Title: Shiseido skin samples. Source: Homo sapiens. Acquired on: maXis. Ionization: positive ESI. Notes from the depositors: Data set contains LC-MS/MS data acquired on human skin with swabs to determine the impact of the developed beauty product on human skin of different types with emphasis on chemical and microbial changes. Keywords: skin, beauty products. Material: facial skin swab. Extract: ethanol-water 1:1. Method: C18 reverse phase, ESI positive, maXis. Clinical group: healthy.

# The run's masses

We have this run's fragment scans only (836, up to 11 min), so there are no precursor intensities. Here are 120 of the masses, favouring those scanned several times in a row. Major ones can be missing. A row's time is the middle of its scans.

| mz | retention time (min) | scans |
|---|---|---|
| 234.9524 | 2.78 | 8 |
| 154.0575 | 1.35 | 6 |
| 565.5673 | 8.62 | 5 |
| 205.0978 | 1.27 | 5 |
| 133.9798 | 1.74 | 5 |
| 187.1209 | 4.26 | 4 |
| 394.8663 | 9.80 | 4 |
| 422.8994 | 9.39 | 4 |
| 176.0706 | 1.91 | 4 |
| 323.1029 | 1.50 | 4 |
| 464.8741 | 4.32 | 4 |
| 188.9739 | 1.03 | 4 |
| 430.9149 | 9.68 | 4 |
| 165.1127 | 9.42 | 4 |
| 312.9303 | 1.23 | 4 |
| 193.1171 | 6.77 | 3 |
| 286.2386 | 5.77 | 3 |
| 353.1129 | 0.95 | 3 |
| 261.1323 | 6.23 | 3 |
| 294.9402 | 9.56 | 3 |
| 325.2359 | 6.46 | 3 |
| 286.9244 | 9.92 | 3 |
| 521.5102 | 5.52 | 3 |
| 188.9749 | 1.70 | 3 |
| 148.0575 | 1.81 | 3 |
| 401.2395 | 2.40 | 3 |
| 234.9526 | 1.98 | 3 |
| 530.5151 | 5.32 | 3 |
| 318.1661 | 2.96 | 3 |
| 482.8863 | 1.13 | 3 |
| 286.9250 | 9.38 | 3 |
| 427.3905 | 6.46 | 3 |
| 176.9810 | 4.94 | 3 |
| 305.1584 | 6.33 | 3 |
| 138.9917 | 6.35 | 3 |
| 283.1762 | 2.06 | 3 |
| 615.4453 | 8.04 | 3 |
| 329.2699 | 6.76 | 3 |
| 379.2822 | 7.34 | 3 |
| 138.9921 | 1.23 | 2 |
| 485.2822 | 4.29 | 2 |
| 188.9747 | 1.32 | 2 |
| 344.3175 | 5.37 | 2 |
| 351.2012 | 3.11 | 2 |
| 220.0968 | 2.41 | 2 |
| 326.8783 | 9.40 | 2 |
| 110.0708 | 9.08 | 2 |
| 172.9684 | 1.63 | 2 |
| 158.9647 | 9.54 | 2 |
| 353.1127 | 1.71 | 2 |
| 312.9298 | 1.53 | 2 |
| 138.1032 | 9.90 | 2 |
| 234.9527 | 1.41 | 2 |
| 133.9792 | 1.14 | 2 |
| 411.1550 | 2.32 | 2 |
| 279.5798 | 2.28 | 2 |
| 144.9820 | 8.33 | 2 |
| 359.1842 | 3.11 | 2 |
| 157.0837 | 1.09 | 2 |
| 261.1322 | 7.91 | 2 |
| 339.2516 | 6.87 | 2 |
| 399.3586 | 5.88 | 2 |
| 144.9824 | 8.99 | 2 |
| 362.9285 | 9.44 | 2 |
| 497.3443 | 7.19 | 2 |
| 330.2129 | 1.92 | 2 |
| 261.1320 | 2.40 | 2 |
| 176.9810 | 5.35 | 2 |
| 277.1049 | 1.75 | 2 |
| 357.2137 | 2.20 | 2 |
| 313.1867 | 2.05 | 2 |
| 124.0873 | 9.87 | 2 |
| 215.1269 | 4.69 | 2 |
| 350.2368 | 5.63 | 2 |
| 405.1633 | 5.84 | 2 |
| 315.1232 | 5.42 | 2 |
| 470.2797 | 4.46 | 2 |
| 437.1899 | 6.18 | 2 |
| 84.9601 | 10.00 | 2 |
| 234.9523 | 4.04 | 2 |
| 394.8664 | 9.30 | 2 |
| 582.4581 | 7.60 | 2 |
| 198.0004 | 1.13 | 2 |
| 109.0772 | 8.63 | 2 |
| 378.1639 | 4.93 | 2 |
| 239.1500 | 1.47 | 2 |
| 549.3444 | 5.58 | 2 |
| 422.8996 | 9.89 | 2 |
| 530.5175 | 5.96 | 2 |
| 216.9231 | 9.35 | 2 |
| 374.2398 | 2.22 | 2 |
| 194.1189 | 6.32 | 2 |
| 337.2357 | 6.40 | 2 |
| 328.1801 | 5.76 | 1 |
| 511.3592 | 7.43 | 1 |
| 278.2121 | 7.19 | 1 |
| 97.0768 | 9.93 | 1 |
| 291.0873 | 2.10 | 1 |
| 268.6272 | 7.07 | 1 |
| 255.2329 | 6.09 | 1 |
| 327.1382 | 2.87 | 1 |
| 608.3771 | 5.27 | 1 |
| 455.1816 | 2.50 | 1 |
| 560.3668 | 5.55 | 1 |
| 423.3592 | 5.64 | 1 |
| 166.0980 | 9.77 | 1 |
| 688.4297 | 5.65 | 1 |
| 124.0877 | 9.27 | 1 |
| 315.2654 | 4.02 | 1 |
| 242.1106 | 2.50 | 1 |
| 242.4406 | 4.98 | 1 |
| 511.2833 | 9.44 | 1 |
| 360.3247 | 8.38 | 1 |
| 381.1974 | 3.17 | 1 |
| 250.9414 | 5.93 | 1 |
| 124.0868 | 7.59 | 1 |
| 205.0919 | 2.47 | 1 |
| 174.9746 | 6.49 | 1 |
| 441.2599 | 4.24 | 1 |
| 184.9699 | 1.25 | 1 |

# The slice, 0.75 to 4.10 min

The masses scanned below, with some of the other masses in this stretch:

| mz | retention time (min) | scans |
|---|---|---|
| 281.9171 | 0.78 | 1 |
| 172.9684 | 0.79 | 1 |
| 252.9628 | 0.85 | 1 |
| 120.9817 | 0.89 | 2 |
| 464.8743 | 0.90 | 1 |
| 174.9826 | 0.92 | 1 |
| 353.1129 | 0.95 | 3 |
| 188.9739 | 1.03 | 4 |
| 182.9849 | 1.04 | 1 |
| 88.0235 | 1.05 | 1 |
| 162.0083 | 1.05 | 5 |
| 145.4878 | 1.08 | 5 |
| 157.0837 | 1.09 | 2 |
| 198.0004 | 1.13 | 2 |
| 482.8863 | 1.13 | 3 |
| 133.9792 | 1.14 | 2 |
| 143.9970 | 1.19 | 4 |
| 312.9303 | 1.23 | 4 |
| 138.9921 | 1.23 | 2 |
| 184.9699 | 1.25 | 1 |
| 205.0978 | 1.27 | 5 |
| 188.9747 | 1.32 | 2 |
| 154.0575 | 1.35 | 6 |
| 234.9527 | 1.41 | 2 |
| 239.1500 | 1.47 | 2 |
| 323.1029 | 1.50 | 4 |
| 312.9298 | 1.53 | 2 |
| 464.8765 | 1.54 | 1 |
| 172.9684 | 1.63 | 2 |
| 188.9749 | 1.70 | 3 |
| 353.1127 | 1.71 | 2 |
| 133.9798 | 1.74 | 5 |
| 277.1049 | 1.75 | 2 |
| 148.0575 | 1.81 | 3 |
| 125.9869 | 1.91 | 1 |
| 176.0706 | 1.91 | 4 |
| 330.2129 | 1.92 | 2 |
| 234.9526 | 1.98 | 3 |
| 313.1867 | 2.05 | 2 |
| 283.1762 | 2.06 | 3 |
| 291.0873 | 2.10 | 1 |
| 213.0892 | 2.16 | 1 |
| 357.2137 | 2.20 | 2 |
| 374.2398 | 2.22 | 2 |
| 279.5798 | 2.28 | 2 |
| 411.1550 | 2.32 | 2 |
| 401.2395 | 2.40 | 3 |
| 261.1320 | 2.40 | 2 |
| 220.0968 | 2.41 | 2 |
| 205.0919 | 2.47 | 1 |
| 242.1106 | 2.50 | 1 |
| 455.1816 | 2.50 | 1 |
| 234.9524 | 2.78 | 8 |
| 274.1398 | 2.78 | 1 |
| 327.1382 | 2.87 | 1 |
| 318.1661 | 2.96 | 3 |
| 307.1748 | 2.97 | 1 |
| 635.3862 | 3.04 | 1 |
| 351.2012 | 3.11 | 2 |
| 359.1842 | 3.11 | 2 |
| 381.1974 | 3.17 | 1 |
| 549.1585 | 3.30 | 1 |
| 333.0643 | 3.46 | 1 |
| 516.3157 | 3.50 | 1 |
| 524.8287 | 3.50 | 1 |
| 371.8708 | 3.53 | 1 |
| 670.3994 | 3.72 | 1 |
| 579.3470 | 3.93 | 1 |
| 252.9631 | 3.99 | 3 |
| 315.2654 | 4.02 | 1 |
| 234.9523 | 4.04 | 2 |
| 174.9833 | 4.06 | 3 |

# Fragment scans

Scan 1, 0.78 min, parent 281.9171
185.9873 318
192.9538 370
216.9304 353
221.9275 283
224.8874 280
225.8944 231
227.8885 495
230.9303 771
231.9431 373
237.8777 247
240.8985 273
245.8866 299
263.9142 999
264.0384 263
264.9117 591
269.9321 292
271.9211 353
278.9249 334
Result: Likely inorganic or metal-containing ion. This scan alone may not settle the call.

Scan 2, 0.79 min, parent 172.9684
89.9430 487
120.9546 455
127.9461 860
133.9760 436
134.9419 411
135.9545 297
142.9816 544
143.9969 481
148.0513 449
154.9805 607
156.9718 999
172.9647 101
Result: Likely inorganic or metal-containing ion. This scan alone may not settle the call.

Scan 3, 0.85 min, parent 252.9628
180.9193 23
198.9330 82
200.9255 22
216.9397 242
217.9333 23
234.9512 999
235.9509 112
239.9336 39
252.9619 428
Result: Likely inorganic or metal-containing ion.

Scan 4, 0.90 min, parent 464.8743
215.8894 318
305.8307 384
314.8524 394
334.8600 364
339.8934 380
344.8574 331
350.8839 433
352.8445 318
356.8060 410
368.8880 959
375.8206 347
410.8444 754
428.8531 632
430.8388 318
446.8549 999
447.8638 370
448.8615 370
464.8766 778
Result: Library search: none. No formula scored well. Losses from the precursor: 2 H2O to 428.8531, 3 H2O to 410.8444.

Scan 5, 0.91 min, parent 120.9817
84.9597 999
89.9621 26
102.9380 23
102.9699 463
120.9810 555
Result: Likely inorganic or metal-containing ion. This scan alone may not settle the call.

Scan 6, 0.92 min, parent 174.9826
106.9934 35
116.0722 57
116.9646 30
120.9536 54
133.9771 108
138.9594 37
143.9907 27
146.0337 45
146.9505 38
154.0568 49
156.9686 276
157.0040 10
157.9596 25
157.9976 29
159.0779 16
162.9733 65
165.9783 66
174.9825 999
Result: Likely inorganic or metal-containing ion. This scan alone may not settle the call.

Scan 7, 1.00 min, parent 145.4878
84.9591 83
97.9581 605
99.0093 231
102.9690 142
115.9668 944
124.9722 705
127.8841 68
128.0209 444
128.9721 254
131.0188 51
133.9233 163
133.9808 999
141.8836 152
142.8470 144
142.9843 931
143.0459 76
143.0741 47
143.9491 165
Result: Likely inorganic or metal-containing ion.

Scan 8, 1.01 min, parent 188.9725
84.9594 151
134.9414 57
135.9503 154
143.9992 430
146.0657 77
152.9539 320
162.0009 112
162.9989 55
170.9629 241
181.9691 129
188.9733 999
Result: Likely inorganic or metal-containing ion. This scan alone may not settle the call.

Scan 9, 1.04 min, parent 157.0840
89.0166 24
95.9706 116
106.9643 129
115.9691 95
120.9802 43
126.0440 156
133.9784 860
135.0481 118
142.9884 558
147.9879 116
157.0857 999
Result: Likely inorganic or metal-containing ion. This scan alone may not settle the call.

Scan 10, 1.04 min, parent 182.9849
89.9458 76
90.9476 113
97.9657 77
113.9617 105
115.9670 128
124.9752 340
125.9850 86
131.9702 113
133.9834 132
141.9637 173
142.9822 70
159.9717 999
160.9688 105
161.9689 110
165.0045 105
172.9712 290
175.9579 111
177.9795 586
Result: Likely inorganic or metal-containing ion.

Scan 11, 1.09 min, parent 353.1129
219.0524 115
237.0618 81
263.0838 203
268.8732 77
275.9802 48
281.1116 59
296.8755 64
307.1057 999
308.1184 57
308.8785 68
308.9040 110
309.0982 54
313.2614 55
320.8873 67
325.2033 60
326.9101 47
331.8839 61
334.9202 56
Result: Ion formula probably C19H17N2O5+.
Peak assignments: m/z 263.0838 C16H11N2O2+ (C3H6O3 lost); m/z 307.1057 C18H15N2O3+ (CH2O2 lost)

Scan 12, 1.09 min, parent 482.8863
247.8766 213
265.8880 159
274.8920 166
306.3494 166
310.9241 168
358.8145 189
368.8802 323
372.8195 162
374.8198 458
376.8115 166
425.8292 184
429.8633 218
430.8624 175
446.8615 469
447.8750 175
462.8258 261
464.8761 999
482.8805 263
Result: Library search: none. No formula scored well. Losses from the precursor: H2O to 464.8761, 2 H2O to 446.8615.

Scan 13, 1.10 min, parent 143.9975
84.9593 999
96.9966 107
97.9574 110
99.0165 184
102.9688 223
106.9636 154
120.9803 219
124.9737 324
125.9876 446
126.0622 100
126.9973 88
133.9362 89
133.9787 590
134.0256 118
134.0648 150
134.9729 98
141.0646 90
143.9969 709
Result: Likely inorganic or metal-containing ion.

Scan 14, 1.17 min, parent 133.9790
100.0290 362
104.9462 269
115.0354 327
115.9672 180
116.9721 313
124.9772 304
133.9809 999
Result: Likely inorganic or metal-containing ion. This scan alone may not settle the call.

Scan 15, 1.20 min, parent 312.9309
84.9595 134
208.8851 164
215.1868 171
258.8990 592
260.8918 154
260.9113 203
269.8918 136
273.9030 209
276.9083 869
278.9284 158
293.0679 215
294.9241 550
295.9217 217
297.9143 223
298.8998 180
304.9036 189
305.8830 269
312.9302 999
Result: Likely inorganic or metal-containing ion. This scan alone may not settle the call.

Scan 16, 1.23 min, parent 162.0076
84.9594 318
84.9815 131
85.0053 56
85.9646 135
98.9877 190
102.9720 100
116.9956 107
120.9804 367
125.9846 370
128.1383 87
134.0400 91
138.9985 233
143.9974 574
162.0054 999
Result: Likely inorganic or metal-containing ion.

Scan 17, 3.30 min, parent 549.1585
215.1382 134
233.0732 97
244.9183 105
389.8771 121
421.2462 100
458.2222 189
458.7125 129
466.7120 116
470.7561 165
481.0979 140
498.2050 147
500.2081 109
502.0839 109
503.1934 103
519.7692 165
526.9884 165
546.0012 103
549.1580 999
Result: Ion formula probably C24H30NaO13+. This ion alone may not settle the call. Much of the strong signal is not assigned to this ion.

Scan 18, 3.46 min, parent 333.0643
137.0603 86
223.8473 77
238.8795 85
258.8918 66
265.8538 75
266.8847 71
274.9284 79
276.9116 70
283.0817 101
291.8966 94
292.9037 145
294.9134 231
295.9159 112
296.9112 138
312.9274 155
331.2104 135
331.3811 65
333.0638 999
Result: Composition C12H14N4NaO4S+; not identified further. This ion alone may not settle the call.

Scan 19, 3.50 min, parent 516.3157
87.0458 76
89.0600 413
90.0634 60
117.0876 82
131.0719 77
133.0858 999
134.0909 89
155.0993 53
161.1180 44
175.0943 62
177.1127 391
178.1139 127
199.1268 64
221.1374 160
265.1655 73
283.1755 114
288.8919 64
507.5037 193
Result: Ion formula probably C26H46NO9+.
Peak assignments: m/z 87.0458 C4H7O2+; m/z 89.0600 C4H9O2+; m/z 131.0719 C6H11O3+; m/z 133.0858 C6H13O3+; m/z 161.1180 C8H17O3+; m/z 177.1127 C8H17O4+; m/z 221.1374 C10H21O5+; m/z 265.1655 C12H25O6+; m/z 283.1755 C12H27O7+

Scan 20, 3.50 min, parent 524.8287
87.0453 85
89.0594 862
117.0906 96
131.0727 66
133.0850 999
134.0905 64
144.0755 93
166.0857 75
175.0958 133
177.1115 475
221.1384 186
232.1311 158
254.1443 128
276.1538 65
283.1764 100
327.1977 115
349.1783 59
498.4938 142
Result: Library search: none. No formula scored well.

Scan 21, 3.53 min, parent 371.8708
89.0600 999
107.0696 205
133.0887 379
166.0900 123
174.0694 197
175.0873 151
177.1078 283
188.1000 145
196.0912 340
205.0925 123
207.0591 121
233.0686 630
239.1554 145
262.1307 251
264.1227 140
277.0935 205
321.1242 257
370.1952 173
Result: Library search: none. No formula scored well.

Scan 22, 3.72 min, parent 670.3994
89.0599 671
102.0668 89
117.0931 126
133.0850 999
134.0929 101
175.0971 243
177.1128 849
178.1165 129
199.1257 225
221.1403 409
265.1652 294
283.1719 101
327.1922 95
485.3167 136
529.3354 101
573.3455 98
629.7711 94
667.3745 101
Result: Ion formula probably C31H60NO14+. This scan alone may not settle the call.
Peak assignments: m/z 89.0599 C4H9O2+; m/z 133.0850 C6H13O3+; m/z 175.0971 C8H15O4+; m/z 177.1128 C8H17O4+; m/z 221.1403 C10H21O5+; m/z 265.1652 C12H25O6+; m/z 283.1719 C19H23O2+; m/z 327.1922 C21H27O3+; m/z 529.3354 C28H49O9+; m/z 573.3455 C26H53O13+ (C5H7NO lost)

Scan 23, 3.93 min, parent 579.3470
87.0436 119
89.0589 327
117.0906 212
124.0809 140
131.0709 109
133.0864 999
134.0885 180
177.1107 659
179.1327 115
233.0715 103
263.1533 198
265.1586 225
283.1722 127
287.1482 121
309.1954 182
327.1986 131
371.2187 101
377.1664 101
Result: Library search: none. No formula scored well.

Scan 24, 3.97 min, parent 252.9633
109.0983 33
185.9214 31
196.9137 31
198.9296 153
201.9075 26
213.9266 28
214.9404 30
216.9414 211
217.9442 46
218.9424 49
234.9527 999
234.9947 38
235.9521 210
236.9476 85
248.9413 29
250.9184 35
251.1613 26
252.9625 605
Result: Likely inorganic or metal-containing ion.

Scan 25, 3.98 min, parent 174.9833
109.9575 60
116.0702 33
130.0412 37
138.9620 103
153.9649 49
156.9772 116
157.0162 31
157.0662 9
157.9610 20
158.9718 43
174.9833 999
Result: Likely inorganic or metal-containing ion. This scan alone may not settle the call.

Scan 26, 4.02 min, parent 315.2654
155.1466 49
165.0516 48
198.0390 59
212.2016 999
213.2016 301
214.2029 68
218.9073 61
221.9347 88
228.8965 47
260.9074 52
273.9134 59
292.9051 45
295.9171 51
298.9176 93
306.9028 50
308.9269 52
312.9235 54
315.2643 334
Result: Composition C17H35N2O3+; not identified further. This scan alone may not settle the call.
Structure candidates for C17H34N2O3 [M+H]+, most likely first: 2-[3-(decanoylamino)propyl-dimethylazaniumyl]acetate, CCCCCCCCCC(=O)NCCC[N+](C)(C)CC(=O)[O-]: 48%; other: 52%
Peak assignments: m/z 212.2016 C13H26NO+; m/z 315.2643 C17H35N2O3+ (precursor)

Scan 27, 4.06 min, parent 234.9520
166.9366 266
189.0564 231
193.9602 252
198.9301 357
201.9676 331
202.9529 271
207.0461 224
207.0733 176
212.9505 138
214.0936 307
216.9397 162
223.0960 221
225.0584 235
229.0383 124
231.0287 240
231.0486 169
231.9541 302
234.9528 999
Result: Likely inorganic or metal-containing ion. This scan alone may not settle the call.

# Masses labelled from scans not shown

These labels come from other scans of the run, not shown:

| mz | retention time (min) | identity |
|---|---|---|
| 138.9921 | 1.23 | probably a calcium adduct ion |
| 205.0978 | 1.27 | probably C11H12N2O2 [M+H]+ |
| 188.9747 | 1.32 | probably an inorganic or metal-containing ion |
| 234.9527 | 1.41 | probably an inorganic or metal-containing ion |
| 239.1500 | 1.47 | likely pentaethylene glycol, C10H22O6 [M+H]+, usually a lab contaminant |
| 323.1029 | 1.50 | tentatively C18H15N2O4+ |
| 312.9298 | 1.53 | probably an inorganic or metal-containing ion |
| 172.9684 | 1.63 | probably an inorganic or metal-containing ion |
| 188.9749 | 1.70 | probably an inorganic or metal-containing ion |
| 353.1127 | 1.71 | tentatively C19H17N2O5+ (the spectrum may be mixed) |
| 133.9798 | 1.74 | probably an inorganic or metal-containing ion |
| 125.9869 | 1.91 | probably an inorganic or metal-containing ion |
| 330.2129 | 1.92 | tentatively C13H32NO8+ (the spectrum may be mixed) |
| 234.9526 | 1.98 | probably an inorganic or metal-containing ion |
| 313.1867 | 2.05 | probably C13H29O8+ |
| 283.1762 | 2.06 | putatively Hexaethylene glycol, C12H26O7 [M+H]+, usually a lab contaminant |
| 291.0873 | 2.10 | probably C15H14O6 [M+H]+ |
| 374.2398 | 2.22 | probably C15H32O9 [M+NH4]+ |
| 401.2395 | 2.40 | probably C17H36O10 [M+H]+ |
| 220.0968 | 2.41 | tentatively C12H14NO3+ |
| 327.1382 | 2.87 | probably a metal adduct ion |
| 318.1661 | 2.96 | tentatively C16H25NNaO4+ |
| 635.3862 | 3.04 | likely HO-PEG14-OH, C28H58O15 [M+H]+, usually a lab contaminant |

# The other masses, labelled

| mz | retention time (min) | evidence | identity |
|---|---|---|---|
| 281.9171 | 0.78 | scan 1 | probably an inorganic or metal-containing ion |
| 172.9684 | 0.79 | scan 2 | probably an inorganic or metal-containing ion |
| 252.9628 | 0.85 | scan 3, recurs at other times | probably an inorganic or metal-containing ion (perhaps background, or a peak's tail) |
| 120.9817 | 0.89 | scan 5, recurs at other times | probably an inorganic or metal-containing ion (perhaps background, or a peak's tail) |
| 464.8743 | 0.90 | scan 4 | no label |
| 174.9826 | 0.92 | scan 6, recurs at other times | probably an inorganic or metal-containing ion (perhaps background, or a peak's tail) |
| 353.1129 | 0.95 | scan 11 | tentatively C19H17N2O5+ |
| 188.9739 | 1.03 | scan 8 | probably an inorganic or metal-containing ion |
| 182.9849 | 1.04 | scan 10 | probably an inorganic or metal-containing ion |
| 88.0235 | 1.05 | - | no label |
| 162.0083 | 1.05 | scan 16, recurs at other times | probably an inorganic or metal-containing ion (perhaps background, or a peak's tail) |
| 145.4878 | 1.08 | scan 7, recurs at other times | probably an inorganic or metal-containing ion (perhaps background, or a peak's tail) |
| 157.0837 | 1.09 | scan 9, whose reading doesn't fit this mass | no label |
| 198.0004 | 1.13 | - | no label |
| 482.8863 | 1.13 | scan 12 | no label |
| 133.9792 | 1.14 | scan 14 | probably an inorganic or metal-containing ion |
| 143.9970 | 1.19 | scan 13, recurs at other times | probably an inorganic or metal-containing ion (perhaps background, or a peak's tail) |
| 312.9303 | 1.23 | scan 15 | probably an inorganic or metal-containing ion |
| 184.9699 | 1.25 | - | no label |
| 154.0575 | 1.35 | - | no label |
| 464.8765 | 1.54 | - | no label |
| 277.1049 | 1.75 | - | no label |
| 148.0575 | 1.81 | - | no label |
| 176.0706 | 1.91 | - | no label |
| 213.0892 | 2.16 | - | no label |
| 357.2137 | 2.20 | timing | probably [M+H]+ of the molecule that gives 374.2398 (C15H32O9) |
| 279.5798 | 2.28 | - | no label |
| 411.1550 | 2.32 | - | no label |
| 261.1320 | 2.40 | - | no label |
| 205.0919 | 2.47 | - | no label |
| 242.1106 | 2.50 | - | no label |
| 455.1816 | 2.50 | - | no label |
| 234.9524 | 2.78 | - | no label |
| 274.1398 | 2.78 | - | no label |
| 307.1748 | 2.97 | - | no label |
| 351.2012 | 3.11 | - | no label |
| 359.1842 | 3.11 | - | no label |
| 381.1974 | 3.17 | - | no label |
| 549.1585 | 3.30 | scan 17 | tentatively C24H30NaO13+ (the spectrum may be mixed) |
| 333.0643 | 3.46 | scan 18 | probably C12H14N4NaO4S+ |
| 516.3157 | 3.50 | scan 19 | tentatively C26H46NO9+ |
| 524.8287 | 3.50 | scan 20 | no label |
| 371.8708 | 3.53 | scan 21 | no label |
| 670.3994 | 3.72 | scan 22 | tentatively C31H60NO14+ |
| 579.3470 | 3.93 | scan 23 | no label |
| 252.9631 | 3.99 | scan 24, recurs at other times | probably an inorganic or metal-containing ion (perhaps background, or a peak's tail) |
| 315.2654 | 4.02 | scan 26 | probably C17H35N2O3+ |
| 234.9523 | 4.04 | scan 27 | probably an inorganic or metal-containing ion |
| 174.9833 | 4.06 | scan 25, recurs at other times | probably an inorganic or metal-containing ion (perhaps background, or a peak's tail) |

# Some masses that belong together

- At 2.22 min, 2 masses probably come from one molecule, C15H32O9: 374.2398 [M+NH4]+ and 357.2137 [M+H]+.